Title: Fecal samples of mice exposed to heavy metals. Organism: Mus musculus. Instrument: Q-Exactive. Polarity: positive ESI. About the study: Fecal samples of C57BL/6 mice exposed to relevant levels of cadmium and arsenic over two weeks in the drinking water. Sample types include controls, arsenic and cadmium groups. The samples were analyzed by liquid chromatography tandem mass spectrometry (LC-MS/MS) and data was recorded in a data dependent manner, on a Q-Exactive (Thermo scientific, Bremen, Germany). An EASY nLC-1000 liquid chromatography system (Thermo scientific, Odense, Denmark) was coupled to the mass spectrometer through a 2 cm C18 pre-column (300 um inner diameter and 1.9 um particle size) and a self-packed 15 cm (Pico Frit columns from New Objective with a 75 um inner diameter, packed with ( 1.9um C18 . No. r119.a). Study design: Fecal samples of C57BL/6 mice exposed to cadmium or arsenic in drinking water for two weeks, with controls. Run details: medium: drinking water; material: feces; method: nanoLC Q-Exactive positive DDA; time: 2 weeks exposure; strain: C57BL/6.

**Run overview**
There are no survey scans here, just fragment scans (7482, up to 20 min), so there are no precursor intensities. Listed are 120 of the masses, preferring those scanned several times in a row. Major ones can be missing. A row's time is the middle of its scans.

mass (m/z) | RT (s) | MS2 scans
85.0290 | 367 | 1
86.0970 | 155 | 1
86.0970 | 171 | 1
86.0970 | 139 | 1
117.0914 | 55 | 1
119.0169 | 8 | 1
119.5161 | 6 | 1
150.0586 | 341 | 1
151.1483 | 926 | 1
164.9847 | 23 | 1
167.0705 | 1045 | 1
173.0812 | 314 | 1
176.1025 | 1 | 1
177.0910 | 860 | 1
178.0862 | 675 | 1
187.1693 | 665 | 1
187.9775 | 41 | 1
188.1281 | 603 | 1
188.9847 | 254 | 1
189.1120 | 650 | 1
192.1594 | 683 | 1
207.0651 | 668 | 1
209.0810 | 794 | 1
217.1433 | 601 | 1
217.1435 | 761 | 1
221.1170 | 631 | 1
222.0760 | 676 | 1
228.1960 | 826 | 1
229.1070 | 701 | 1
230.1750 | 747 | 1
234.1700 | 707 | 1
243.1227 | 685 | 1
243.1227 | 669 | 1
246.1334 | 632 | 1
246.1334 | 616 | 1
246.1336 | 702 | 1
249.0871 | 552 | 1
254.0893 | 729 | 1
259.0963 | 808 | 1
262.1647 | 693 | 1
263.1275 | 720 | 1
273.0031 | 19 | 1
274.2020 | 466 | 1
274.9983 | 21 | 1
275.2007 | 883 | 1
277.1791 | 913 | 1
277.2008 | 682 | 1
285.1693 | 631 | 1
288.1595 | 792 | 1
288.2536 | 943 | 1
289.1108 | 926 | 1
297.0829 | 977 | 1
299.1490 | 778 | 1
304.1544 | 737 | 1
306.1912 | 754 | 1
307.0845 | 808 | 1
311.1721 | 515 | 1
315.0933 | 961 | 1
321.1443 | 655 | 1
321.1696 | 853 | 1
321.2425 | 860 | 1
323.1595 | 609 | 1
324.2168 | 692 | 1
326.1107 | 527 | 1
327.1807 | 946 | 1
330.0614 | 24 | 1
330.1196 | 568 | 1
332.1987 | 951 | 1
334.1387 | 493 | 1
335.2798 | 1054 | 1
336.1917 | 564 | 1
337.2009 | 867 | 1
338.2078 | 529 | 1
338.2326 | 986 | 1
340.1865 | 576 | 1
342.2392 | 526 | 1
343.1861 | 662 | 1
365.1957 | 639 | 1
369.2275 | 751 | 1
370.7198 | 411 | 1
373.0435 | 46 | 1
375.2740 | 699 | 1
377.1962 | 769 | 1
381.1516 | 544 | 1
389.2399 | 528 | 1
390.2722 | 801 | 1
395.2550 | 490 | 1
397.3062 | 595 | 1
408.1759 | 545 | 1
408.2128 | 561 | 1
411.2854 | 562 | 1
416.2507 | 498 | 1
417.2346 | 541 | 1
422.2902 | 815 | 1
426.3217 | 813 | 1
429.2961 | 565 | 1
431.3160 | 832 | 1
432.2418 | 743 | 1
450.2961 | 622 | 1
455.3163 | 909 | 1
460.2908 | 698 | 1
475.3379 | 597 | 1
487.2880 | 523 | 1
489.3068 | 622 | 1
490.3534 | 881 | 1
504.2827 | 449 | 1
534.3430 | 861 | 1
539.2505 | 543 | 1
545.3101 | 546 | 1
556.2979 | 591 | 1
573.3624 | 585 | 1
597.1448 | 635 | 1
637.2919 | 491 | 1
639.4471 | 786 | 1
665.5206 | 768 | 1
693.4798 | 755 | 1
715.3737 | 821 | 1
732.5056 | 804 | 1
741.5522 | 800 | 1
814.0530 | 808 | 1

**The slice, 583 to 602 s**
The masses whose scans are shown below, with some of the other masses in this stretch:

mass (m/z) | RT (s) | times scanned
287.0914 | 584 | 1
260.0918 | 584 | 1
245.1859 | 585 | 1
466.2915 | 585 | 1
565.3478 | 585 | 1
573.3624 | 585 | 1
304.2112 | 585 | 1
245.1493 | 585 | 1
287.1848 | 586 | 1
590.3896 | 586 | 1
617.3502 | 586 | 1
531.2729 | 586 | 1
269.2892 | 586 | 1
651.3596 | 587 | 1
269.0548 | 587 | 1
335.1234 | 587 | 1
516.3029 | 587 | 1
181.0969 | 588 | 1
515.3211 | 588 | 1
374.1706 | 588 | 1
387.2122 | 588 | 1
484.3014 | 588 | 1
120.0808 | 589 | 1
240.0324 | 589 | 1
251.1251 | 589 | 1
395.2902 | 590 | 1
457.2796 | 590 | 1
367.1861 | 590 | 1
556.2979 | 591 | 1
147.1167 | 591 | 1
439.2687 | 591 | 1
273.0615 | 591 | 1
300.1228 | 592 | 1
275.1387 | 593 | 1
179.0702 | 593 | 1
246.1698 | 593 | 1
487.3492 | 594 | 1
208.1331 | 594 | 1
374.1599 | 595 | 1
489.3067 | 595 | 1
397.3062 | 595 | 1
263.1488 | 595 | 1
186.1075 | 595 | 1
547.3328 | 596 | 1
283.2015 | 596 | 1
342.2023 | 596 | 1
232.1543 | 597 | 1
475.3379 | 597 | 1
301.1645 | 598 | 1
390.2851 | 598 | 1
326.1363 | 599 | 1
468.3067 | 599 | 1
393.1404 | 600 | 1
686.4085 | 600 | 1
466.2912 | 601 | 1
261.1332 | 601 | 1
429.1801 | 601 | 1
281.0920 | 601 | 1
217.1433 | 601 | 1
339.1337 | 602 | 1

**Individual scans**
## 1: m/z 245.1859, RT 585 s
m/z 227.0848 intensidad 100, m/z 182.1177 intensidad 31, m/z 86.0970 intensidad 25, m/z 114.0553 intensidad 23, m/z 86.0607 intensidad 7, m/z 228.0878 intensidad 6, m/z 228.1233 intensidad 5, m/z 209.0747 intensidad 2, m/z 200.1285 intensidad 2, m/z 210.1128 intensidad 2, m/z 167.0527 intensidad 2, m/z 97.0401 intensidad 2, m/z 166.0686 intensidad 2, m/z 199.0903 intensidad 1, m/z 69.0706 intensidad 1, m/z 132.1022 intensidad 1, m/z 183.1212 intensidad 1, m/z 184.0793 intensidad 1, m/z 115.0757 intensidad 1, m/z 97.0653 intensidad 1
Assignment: Best ion formula, uncertain: C12H25N2O3+. Much of the strong signal is not assigned to this ion.

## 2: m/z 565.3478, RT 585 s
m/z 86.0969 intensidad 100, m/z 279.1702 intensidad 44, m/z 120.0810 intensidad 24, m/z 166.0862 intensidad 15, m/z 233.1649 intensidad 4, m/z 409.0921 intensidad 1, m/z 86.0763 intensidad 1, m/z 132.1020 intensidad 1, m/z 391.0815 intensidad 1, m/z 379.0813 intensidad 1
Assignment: By mass alone: 120.0810 C8H10N+, 86.0969 C5H12N+. Commonly read as 120.0810 (phenylalanine immonium), 86.0969 (leucine or isoleucine immonium), though other structures fit. Candidate ion formulas, none certain: C30H49N2O8+ 0.16. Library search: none.

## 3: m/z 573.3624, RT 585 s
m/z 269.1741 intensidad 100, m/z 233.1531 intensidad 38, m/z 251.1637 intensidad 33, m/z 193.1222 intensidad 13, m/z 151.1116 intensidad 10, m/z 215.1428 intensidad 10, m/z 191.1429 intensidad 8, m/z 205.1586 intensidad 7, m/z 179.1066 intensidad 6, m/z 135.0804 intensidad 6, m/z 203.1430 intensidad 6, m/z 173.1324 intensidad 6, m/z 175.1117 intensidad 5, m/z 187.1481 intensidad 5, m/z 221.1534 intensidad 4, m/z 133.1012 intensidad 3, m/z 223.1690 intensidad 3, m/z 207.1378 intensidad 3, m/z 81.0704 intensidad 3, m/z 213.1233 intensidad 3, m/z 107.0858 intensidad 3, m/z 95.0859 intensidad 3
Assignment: The ion is C30H53O10+.

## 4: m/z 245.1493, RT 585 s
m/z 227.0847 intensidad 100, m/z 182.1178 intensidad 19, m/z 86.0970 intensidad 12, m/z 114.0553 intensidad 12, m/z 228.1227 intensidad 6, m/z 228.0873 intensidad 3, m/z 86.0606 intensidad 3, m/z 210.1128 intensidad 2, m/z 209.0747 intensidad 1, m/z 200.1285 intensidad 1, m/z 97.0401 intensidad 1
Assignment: Best ion formula, uncertain: C11H21N2O4+. This scan alone may not settle the call. Much of the strong signal is not assigned to this ion.

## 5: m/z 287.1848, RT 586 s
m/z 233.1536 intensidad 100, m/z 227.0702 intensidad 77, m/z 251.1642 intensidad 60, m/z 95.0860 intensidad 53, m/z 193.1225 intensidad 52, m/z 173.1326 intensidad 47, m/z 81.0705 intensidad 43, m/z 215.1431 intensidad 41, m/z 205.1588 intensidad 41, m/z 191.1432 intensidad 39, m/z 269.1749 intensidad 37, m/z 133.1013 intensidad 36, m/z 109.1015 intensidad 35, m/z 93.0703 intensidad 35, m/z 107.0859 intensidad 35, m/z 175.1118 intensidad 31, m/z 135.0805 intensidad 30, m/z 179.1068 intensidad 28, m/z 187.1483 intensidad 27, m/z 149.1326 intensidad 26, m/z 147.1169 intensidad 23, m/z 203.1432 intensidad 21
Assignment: C15H27O5+; most likely C15H26O5 as [M+H]+. No structure assigned. Confidence 0.78.
Peak assignments:
269.1749 C15H25O4+ (H2O lost)
251.1642 C15H23O3+ (2 H2O lost)
233.1536 C15H21O2+ (3 H2O lost)
215.1431 C15H19O+
205.1588 C14H21O+
203.1432 C14H19O+
193.1225 C12H17O2+
191.1432 C13H19O+
187.1483 C14H19+
175.1118 C12H15O+
173.1326 C13H17+
149.1326 C11H17+
147.1169 C11H15+
135.0805 C9H11O+
133.1013 C10H13+
109.1015 C8H13+
107.0859 C8H11+
95.0860 C7H11+
93.0703 C7H9+
81.0705 C6H9+

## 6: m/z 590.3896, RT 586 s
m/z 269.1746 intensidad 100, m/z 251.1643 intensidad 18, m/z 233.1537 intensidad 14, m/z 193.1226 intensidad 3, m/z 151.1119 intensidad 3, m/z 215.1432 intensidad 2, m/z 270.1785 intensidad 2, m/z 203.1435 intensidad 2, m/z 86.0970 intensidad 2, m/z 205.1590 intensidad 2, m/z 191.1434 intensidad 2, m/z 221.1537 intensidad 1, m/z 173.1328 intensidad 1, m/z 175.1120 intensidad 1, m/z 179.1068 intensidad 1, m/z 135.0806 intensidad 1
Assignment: Best ion formula, uncertain: C30H56NO10+. This ion alone may not settle the call. Confidence 0.86.
Peak assignments:
269.1746 C15H25O4+
251.1643 C15H23O3+
233.1537 C15H21O2+

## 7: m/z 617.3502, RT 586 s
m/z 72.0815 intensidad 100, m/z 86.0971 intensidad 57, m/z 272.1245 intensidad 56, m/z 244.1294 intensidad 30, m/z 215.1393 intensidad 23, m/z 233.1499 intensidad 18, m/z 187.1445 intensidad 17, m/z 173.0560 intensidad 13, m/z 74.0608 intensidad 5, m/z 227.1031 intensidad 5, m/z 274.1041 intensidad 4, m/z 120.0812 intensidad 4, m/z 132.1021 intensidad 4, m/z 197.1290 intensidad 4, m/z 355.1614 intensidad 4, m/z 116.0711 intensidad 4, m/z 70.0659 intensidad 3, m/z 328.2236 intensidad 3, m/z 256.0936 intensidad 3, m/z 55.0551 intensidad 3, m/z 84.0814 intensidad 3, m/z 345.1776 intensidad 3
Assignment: C27H49N6O10+; most likely C27H48N6O10 as [M+H]+. No structure assigned. Confidence 0.93.
Peak assignments:
274.1041 C10H16N3O6+
272.1245 C11H18N3O5+
244.1294 C10H18N3O4+
233.1499 C10H21N2O4+
227.1031 C10H15N2O4+
215.1393 C10H19N2O3+
187.1445 C9H19N2O2+
173.0560 C6H9N2O4+
120.0812 C8H10N+
86.0971 C5H12N+
74.0608 C3H8NO+
72.0815 C4H10N+

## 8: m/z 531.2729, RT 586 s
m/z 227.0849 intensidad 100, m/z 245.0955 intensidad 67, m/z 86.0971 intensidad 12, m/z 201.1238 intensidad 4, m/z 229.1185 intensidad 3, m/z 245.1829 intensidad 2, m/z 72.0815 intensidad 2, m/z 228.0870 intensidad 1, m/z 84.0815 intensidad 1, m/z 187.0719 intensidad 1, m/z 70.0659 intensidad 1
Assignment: By mass alone: 86.0971 C5H12N+. Candidate ion formulas, none certain: C25H43N2O8S+ 0.11. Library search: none.

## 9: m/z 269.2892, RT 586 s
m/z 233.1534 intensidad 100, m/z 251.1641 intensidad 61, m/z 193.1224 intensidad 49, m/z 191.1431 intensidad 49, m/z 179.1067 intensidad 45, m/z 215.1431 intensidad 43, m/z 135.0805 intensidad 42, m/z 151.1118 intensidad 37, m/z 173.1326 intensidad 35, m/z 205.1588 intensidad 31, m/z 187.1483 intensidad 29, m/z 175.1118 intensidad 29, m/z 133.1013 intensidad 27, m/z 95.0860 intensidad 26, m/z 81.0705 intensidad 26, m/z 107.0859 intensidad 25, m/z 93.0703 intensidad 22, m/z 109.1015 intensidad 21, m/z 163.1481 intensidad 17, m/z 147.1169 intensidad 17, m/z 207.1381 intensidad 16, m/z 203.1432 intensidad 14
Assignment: Formula: undetermined. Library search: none.

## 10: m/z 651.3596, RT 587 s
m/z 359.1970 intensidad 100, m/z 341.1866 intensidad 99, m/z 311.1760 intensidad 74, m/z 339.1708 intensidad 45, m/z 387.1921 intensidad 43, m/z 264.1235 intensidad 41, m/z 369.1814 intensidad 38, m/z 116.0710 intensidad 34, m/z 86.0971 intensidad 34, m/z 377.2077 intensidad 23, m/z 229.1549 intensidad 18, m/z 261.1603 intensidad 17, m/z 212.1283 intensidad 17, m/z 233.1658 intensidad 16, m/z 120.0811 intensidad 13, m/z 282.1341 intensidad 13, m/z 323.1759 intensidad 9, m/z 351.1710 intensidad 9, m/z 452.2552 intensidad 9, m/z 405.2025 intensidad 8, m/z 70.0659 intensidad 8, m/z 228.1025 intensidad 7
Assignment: Best ion formula, uncertain: C32H51N4O10+. Confidence 0.64.
Peak assignments:
405.2025 C21H29N2O6+
387.1921 C21H27N2O5+
377.2077 C20H29N2O5+
369.1814 C21H25N2O4+
359.1970 C20H27N2O4+
351.1710 C21H23N2O3+
341.1866 C20H25N2O3+
339.1708 C20H23N2O3+
323.1759 C20H23N2O2+
311.1760 C19H23N2O2+
282.1341 C14H20NO5+
264.1235 C14H18NO4+
261.1603 C15H21N2O2+
233.1658 C14H21N2O+
229.1549 C11H21N2O3+
228.1025 C14H14NO2+
212.1283 C11H18NO3+
120.0811 C8H10N+
116.0710 C5H10NO2+
86.0971 C5H12N+
70.0659 C4H8N+

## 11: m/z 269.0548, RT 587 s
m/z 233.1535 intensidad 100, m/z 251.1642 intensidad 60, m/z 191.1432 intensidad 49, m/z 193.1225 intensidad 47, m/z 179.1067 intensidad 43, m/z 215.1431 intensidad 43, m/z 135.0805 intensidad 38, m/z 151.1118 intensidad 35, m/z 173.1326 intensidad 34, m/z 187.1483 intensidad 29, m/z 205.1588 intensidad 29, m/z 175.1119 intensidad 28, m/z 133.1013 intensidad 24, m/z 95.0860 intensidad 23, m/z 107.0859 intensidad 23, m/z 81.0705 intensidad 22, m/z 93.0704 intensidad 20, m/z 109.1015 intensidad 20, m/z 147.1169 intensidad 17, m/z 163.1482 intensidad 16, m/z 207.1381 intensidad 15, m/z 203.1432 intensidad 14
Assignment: Formula: undetermined. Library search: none.

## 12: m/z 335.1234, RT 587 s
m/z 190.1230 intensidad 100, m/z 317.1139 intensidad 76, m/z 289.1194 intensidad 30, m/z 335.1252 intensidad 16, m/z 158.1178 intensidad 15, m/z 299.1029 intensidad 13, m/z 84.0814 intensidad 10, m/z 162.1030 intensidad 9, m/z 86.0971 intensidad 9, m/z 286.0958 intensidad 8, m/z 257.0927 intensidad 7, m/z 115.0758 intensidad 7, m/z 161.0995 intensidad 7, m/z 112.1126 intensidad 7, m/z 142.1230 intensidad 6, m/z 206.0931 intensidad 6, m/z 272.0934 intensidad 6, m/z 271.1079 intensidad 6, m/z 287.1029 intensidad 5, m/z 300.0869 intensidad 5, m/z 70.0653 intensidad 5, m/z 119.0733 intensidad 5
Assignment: Best ion formula, uncertain: C16H19N2O6+. This scan alone may not settle the call. Confidence 0.74.
Peak assignments:
335.1252 C16H19N2O6+ precursor
317.1139 C16H17N2O5+ (H2O lost)
300.0869 C16H14NO5+ (H2O + NH3 lost)
299.1029 C16H15N2O4+ (2 H2O lost)
289.1194 C15H17N2O4+ (CH2O2 lost)
287.1029 C15H15N2O4+ (CH4O2 lost)
272.0934 C15H14NO4+ (CH5NO2 lost)
271.1079 C15H15N2O3+ (CH2O2 + H2O lost)
257.0927 C14H13N2O3+ (C2H6O3 lost)
190.1230 C12H16NO+
115.0758 C6H11O2+
112.1126 C7H14N+
86.0971 C5H12N+
84.0814 C5H10N+
70.0653 C4H8N+

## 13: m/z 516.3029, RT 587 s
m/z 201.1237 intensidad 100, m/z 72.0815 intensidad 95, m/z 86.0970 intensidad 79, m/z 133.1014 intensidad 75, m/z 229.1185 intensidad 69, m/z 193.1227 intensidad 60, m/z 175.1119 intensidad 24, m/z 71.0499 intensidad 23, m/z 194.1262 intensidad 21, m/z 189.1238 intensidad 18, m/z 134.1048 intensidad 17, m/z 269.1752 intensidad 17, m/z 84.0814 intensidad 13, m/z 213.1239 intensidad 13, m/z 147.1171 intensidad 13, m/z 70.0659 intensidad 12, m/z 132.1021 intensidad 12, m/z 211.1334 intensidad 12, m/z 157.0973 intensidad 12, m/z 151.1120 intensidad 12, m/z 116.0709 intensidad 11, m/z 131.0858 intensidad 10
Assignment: Best ion formula, uncertain: C23H42N5O8+. Confidence 0.57.
Peak assignments:
269.1752 C15H25O4+
229.1185 C10H17N2O4+
213.1239 C10H17N2O3+
211.1334 C12H19O3+
201.1237 C9H17N2O3+
193.1227 C12H17O2+
189.1238 C8H17N2O3+
175.1119 C12H15O+
157.0973 C7H13N2O2+
151.1120 C10H15O+
147.1171 C11H15+
133.1014 C10H13+
132.1021 C6H14NO2+
131.0858 C10H11+
116.0709 C5H10NO2+
86.0970 C5H12N+
84.0814 C5H10N+
72.0815 C4H10N+
71.0499 C4H7O+
70.0659 C4H8N+

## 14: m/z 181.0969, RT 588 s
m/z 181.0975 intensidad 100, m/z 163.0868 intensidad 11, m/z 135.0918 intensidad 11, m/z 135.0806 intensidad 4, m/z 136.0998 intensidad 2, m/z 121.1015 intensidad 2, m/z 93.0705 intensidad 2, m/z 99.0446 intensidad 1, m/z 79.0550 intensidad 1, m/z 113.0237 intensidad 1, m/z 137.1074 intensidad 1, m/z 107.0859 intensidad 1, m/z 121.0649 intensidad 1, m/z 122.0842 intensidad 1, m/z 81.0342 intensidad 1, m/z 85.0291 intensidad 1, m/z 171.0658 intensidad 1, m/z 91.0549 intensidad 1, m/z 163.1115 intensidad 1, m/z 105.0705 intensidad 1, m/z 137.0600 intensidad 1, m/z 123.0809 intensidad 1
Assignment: The ion is C9H13N2O2+. Confidence 0.99.
Peak assignments:
181.0975 C9H13N2O2+ precursor
163.0868 C9H11N2O+ (H2O lost)
137.1074 C8H13N2+ (CO2 lost)
137.0600 C8H9O2+ (CH4N2 lost)
136.0998 C8H12N2+•
135.0918 C8H11N2+ (CH2O2 lost)
123.0809 C8H11O+ (CH2N2O lost)
121.0649 C8H9O+ (CH4N2O lost)
107.0859 C8H11+ (CH2N2O2 lost)
105.0705 C8H9+ (CH4N2O2 lost)
99.0446 C5H7O2+ (C4H6N2 lost)
93.0705 C7H9+ (C2H4N2O2 lost)
91.0549 C7H7+ (C2H6N2O2 lost)
85.0291 C4H5O2+ (C5H8N2 lost)
81.0342 C5H5O+
79.0550 C6H7+

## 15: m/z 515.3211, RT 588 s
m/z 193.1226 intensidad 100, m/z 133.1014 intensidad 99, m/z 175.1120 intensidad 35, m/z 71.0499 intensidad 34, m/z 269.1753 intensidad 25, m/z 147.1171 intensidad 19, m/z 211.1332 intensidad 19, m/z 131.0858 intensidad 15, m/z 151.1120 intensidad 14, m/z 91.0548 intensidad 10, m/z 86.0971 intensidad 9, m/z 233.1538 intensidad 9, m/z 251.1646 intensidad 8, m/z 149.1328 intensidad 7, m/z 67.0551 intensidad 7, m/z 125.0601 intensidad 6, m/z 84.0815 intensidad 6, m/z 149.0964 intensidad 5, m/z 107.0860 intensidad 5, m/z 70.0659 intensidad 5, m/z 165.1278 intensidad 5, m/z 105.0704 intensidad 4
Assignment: Candidate ion formulas, none certain: C27H47O9+ 0.67. The first would be C27H46O9 as [M+H]+. Assuming C27H47O9+: fragments: 269.1753 C15H25O4+, 251.1646 C15H23O3+, 233.1538 C15H21O2+, 211.1332 C12H19O3+, 193.1226 C12H17O2+, 175.1120 C12H15O+, 165.1278 C11H17O+, 151.1120 C10H15O+, 149.1328 C11H17+, 149.0964 C10H13O+, 147.1171 C11H15+, 133.1014 C10H13+, 131.0858 C10H11+, 125.0601 C7H9O2+, 107.0860 C8H11+, 105.0704 C8H9+, 91.0548 C7H7+, 71.0499 C4H7O+, 67.0551 C5H7+. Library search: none.

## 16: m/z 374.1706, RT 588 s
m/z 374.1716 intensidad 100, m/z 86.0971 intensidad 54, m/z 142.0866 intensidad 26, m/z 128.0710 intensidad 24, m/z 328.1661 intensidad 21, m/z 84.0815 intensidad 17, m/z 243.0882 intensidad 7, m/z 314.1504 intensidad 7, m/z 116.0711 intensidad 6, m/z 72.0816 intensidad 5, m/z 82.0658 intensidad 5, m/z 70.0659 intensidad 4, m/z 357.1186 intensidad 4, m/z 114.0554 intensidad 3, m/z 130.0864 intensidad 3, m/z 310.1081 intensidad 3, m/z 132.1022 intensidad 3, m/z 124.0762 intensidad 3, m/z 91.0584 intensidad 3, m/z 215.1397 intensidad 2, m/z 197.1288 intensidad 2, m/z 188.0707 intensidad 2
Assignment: C19H24N3O5+; most likely C19H23N3O5 as [M+H]+. No structure assigned. Confidence 0.82.
Peak assignments:
374.1716 C19H24N3O5+ precursor
328.1661 C18H22N3O3+ (CH2O2 lost)
314.1504 C17H20N3O3+ (C2H4O2 lost)
310.1081 C18H16NO4+
215.1397 C10H19N2O3+
197.1288 C10H17N2O2+
188.0707 C11H10NO2+
142.0866 C7H12NO2+
132.1022 C6H14NO2+
130.0864 C6H12NO2+
128.0710 C6H10NO2+
124.0762 C7H10NO+
116.0711 C5H10NO2+
114.0554 C5H8NO2+
86.0971 C5H12N+
84.0815 C5H10N+
82.0658 C5H8N+
72.0816 C4H10N+
70.0659 C4H8N+

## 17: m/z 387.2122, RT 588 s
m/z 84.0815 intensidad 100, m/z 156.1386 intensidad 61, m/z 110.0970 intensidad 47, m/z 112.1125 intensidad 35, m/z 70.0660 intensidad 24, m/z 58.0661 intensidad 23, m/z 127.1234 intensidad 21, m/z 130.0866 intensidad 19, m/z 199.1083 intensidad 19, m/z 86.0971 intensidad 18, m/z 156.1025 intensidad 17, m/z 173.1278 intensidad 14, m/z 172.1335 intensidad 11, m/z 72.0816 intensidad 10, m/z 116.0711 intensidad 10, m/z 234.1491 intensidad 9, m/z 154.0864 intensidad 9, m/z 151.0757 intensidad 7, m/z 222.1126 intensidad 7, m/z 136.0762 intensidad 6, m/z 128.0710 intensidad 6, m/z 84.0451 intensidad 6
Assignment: By mass alone: 127.1234 C7H15N2+, 116.0711 C5H10NO2+, 112.1125 C7H14N+, 110.0970 C7H12N+, 86.0971 C5H12N+, 84.0815 C5H10N+, 84.0451 C4H6NO+, 72.0816 C4H10N+, 70.0660 C4H8N+, 58.0661 C3H8N+. Commonly read as 86.0971 (leucine or isoleucine immonium), 84.0815 (lysine or pipecolate immonium), 70.0660 (proline immonium), though other structures fit. Candidate ion formulas, none certain: C18H31N2O7+ 0.28. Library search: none.

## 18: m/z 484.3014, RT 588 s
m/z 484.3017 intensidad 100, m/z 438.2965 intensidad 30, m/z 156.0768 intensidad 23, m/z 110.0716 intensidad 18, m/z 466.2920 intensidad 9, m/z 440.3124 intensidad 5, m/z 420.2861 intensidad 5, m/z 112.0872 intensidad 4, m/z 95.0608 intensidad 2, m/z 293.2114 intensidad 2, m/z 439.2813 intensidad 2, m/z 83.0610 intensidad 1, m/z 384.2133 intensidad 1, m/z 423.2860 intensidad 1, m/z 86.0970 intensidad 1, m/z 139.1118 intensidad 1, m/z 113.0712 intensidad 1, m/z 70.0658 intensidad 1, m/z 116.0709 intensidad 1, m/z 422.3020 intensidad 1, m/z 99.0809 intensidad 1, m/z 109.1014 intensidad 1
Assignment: Best ion formula, uncertain: C24H42N3O7+. This ion alone may not settle the call. Confidence 0.68.
Peak assignments:
484.3017 C24H42N3O7+ precursor
466.2920 C24H40N3O6+ (H2O lost)
440.3124 C23H42N3O5+ (CO2 lost)
439.2813 C23H39N2O6+ (CH3NO lost)
438.2965 C23H40N3O5+ (CH2O2 lost)
420.2861 C23H38N3O4+ (CH2O2 + H2O lost)
384.2133 C18H30N3O6+
293.2114 C18H29O3+
156.0768 C6H10N3O2+
112.0872 C5H10N3+
110.0716 C5H8N3+
95.0608 C5H7N2+
83.0610 C4H7N2+

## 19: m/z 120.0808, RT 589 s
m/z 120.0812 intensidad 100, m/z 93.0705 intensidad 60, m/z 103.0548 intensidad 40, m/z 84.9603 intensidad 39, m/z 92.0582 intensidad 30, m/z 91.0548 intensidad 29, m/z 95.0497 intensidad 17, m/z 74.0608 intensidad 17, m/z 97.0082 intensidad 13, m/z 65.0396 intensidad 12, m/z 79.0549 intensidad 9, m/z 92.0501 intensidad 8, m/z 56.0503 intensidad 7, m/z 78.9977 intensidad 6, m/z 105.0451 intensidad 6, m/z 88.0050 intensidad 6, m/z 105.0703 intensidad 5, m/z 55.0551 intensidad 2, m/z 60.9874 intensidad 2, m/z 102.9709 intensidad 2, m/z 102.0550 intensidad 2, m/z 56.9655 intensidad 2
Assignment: The ion is C8H10N+. This scan alone may not settle the call. Confidence 0.98.
Peak assignments:
120.0812 C8H10N+ precursor
103.0548 C8H7+ (NH3 lost)
93.0705 C7H9+ (HCN lost)
92.0501 C6H6N+ (C2H4 lost)
91.0548 C7H7+ (CH3N lost)
79.0549 C6H7+ (C2H3N lost)
65.0396 C5H5+ (C3H5N lost)
56.0503 C3H6N+ (C5H4 lost)

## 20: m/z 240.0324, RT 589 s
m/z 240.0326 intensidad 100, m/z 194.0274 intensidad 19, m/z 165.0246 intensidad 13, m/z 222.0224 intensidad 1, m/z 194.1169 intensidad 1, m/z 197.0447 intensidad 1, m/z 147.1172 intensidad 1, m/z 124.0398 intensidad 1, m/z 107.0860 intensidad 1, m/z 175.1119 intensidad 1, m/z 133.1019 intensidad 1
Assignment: C10H10NO4S+; most likely C10H9NO4S as [M+H]+. No structure assigned. Confidence 0.71.
Candidates for C10H9NO4S [M+H]+, with the chance of each:
3-(1,3-benzothiazol-6-yl)-2,3-dihydroxypropanoic acid, O=C(O)C(O)C(O)c1ccc2ncsc2c1: 0.06
3-(1,3-benzothiazol-2-yl)-2,3-dihydroxypropanoic acid, O=C(O)C(O)C(O)c1nc2ccccc2s1: 0.05
not listed: 0.89
Peak assignments:
240.0326 C10H10NO4S+ precursor
222.0224 C10H8NO3S+ (H2O lost)
194.0274 C9H8NO2S+ (CH2O2 lost)
165.0246 C8H7NOS+•

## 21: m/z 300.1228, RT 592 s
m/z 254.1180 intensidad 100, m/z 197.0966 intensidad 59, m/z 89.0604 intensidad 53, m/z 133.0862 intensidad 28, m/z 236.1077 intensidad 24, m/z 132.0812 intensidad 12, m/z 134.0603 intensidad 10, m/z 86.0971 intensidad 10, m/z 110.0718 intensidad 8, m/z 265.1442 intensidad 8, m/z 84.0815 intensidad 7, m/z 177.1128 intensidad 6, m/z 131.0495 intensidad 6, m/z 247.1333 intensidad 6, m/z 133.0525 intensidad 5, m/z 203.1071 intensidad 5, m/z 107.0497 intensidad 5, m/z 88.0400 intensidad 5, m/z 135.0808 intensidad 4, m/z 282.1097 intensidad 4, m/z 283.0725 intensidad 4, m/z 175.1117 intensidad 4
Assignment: C17H18NO4+; most likely C17H17NO4 as [M+H]+. No structure assigned. Confidence 0.85.
Candidates for C17H17NO4 [M+H]+, with the chance of each:
N-(phenoxyacetyl)phenylalanine, O=C(COc1ccccc1)NC(Cc1ccccc1)C(=O)O: 0.11
O=C(CNC(Cc1ccccc1)C(=O)O)c1ccc(O)cc1 (in silico): 0.05
O=C(O)C(Cc1ccccc1)N=CCc1cc(O)ccc1O: 0.03
not listed: 0.81
Peak assignments:
254.1180 C16H16NO2+ (CH2O2 lost)
236.1077 C16H14NO+ (CH2O2 + H2O lost)
203.1071 C13H15O2+ (C4H3NO2 lost)
197.0966 C14H13O+
135.0808 C9H11O+
134.0603 C8H8NO+
132.0812 C9H10N+
131.0495 C9H7O+
107.0497 C7H7O+
88.0400 C3H6NO2+
86.0971 C5H12N+
84.0815 C5H10N+

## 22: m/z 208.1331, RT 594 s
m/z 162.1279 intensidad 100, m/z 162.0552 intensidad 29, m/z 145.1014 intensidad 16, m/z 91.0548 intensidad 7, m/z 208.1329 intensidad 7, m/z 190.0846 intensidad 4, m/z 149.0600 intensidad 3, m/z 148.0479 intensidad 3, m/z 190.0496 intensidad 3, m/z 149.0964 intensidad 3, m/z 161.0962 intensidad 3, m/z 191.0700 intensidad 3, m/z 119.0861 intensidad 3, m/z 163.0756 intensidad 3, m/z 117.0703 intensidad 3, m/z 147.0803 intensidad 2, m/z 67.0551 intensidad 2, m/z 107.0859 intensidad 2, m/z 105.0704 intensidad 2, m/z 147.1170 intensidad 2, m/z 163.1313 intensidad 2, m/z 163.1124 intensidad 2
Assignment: The ion is C12H18NO2+. Confidence 0.99.
Peak assignments:
208.1329 C12H18NO2+ precursor
162.1279 C11H16N+ (CH2O2 lost)
145.1014 C11H13+ (CH5NO2 lost)
91.0548 C7H7+

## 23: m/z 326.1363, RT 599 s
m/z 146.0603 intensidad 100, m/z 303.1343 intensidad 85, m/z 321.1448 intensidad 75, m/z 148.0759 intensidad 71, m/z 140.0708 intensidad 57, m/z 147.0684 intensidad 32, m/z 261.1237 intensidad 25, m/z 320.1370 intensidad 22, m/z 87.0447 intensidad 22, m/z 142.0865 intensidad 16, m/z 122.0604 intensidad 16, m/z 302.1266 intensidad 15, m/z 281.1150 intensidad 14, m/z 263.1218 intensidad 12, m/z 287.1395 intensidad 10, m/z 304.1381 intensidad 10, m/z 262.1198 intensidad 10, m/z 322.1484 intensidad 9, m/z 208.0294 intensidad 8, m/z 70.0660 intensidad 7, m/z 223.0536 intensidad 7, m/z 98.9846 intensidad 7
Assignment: Losses from the precursor: CH3NO to 281.1150. By mass alone: 87.0447 C4H7O2+, 70.0660 C4H8N+. Formula: undetermined. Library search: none.

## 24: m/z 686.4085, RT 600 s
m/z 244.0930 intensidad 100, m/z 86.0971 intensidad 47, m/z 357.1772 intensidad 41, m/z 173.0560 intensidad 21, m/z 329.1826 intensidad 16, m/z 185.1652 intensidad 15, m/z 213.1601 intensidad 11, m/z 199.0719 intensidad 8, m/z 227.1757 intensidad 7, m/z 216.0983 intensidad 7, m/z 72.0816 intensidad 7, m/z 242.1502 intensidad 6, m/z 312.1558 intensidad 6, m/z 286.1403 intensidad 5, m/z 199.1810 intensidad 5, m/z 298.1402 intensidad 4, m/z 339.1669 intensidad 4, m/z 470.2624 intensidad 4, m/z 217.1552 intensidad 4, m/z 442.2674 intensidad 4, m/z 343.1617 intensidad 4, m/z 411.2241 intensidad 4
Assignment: C31H56N7O10+; most likely C31H55N7O10 as [M+H]+. No structure assigned. Confidence 0.97.
Peak assignments:
470.2624 C21H36N5O7+
312.1558 C14H22N3O5+
298.1402 C13H20N3O5+
286.1403 C12H20N3O5+
244.0930 C9H14N3O5+
242.1502 C11H20N3O3+
227.1757 C12H23N2O2+
217.1552 C10H21N2O3+
216.0983 C8H14N3O4+
213.1601 C11H21N2O2+
199.1810 C11H23N2O+
199.0719 C8H11N2O4+
185.1652 C10H21N2O+
173.0560 C6H9N2O4+
86.0971 C5H12N+
72.0816 C4H10N+

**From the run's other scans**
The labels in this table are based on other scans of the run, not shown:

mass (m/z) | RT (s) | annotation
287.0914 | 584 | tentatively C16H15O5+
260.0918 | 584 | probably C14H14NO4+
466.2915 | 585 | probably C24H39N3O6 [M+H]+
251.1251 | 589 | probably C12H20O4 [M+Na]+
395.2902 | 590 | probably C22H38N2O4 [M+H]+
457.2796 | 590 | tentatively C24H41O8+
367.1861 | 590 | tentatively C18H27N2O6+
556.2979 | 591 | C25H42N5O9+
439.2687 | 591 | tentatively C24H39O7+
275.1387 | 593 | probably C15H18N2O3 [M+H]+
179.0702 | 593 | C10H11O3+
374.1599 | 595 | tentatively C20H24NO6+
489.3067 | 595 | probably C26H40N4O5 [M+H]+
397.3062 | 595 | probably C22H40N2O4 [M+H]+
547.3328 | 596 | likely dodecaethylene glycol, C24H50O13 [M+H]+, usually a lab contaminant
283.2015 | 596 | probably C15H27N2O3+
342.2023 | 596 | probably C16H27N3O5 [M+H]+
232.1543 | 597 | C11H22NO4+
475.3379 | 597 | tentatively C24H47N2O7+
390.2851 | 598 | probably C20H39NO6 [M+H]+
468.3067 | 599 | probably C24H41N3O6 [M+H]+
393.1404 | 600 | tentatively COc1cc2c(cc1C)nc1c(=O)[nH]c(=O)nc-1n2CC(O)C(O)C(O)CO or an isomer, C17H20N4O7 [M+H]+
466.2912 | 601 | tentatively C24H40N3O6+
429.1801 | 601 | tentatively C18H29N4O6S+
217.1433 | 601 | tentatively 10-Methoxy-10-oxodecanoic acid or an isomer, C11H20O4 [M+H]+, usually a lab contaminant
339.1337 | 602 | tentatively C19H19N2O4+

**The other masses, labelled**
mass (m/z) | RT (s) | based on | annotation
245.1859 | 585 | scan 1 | tentatively C12H25N2O3+ (the spectrum may be mixed)
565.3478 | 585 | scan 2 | unlabelled
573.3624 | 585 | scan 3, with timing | probably [2M+H]+ of the molecule that gives 287.1848 (C15H26O5)
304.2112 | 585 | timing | probably [M+NH4]+ of the molecule that gives 287.1848 (C15H26O5)
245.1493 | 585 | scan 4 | tentatively C11H21N2O4+ (the spectrum may be mixed)
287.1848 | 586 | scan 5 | probably C15H26O5 [M+H]+
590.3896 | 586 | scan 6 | tentatively C30H56NO10+
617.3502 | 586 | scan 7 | probably C27H48N6O10 [M+H]+
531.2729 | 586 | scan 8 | unlabelled
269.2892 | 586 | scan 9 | unlabelled
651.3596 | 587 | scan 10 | tentatively C32H51N4O10+
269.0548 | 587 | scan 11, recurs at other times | unlabelled (perhaps background, or a peak's tail)
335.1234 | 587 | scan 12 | tentatively C16H19N2O6+
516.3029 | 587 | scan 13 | tentatively C23H42N5O8+
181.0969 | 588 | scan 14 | C9H13N2O2+
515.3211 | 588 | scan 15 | unlabelled
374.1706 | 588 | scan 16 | probably C19H23N3O5 [M+H]+
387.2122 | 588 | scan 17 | unlabelled
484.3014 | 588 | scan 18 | tentatively C24H42N3O7+
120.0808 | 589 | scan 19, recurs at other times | probably C8H10N+ (perhaps background, or a peak's tail)
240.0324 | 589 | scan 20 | probably C10H9NO4S [M+H]+
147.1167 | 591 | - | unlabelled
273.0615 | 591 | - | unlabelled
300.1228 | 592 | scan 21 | probably C17H17NO4 [M+H]+
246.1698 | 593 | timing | probably [M+NH4]+ of the molecule that gives 251.1251 (C12H20O4)
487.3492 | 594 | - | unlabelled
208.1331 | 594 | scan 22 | C12H18NO2+
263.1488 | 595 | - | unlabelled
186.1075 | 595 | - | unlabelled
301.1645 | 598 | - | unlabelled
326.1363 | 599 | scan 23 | unlabelled
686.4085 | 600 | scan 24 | probably C31H55N7O10 [M+H]+
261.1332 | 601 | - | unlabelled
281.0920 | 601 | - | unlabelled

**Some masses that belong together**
- At 586 s, 3 masses probably come from one molecule, C15H26O5: 287.1848 [M+H]+, 304.2112 [M+NH4]+ and 573.3624 [2M+H]+.
- At 589 s, 2 masses probably come from one molecule, C12H20O4: 251.1251 [M+Na]+ and 246.1698 [M+NH4]+.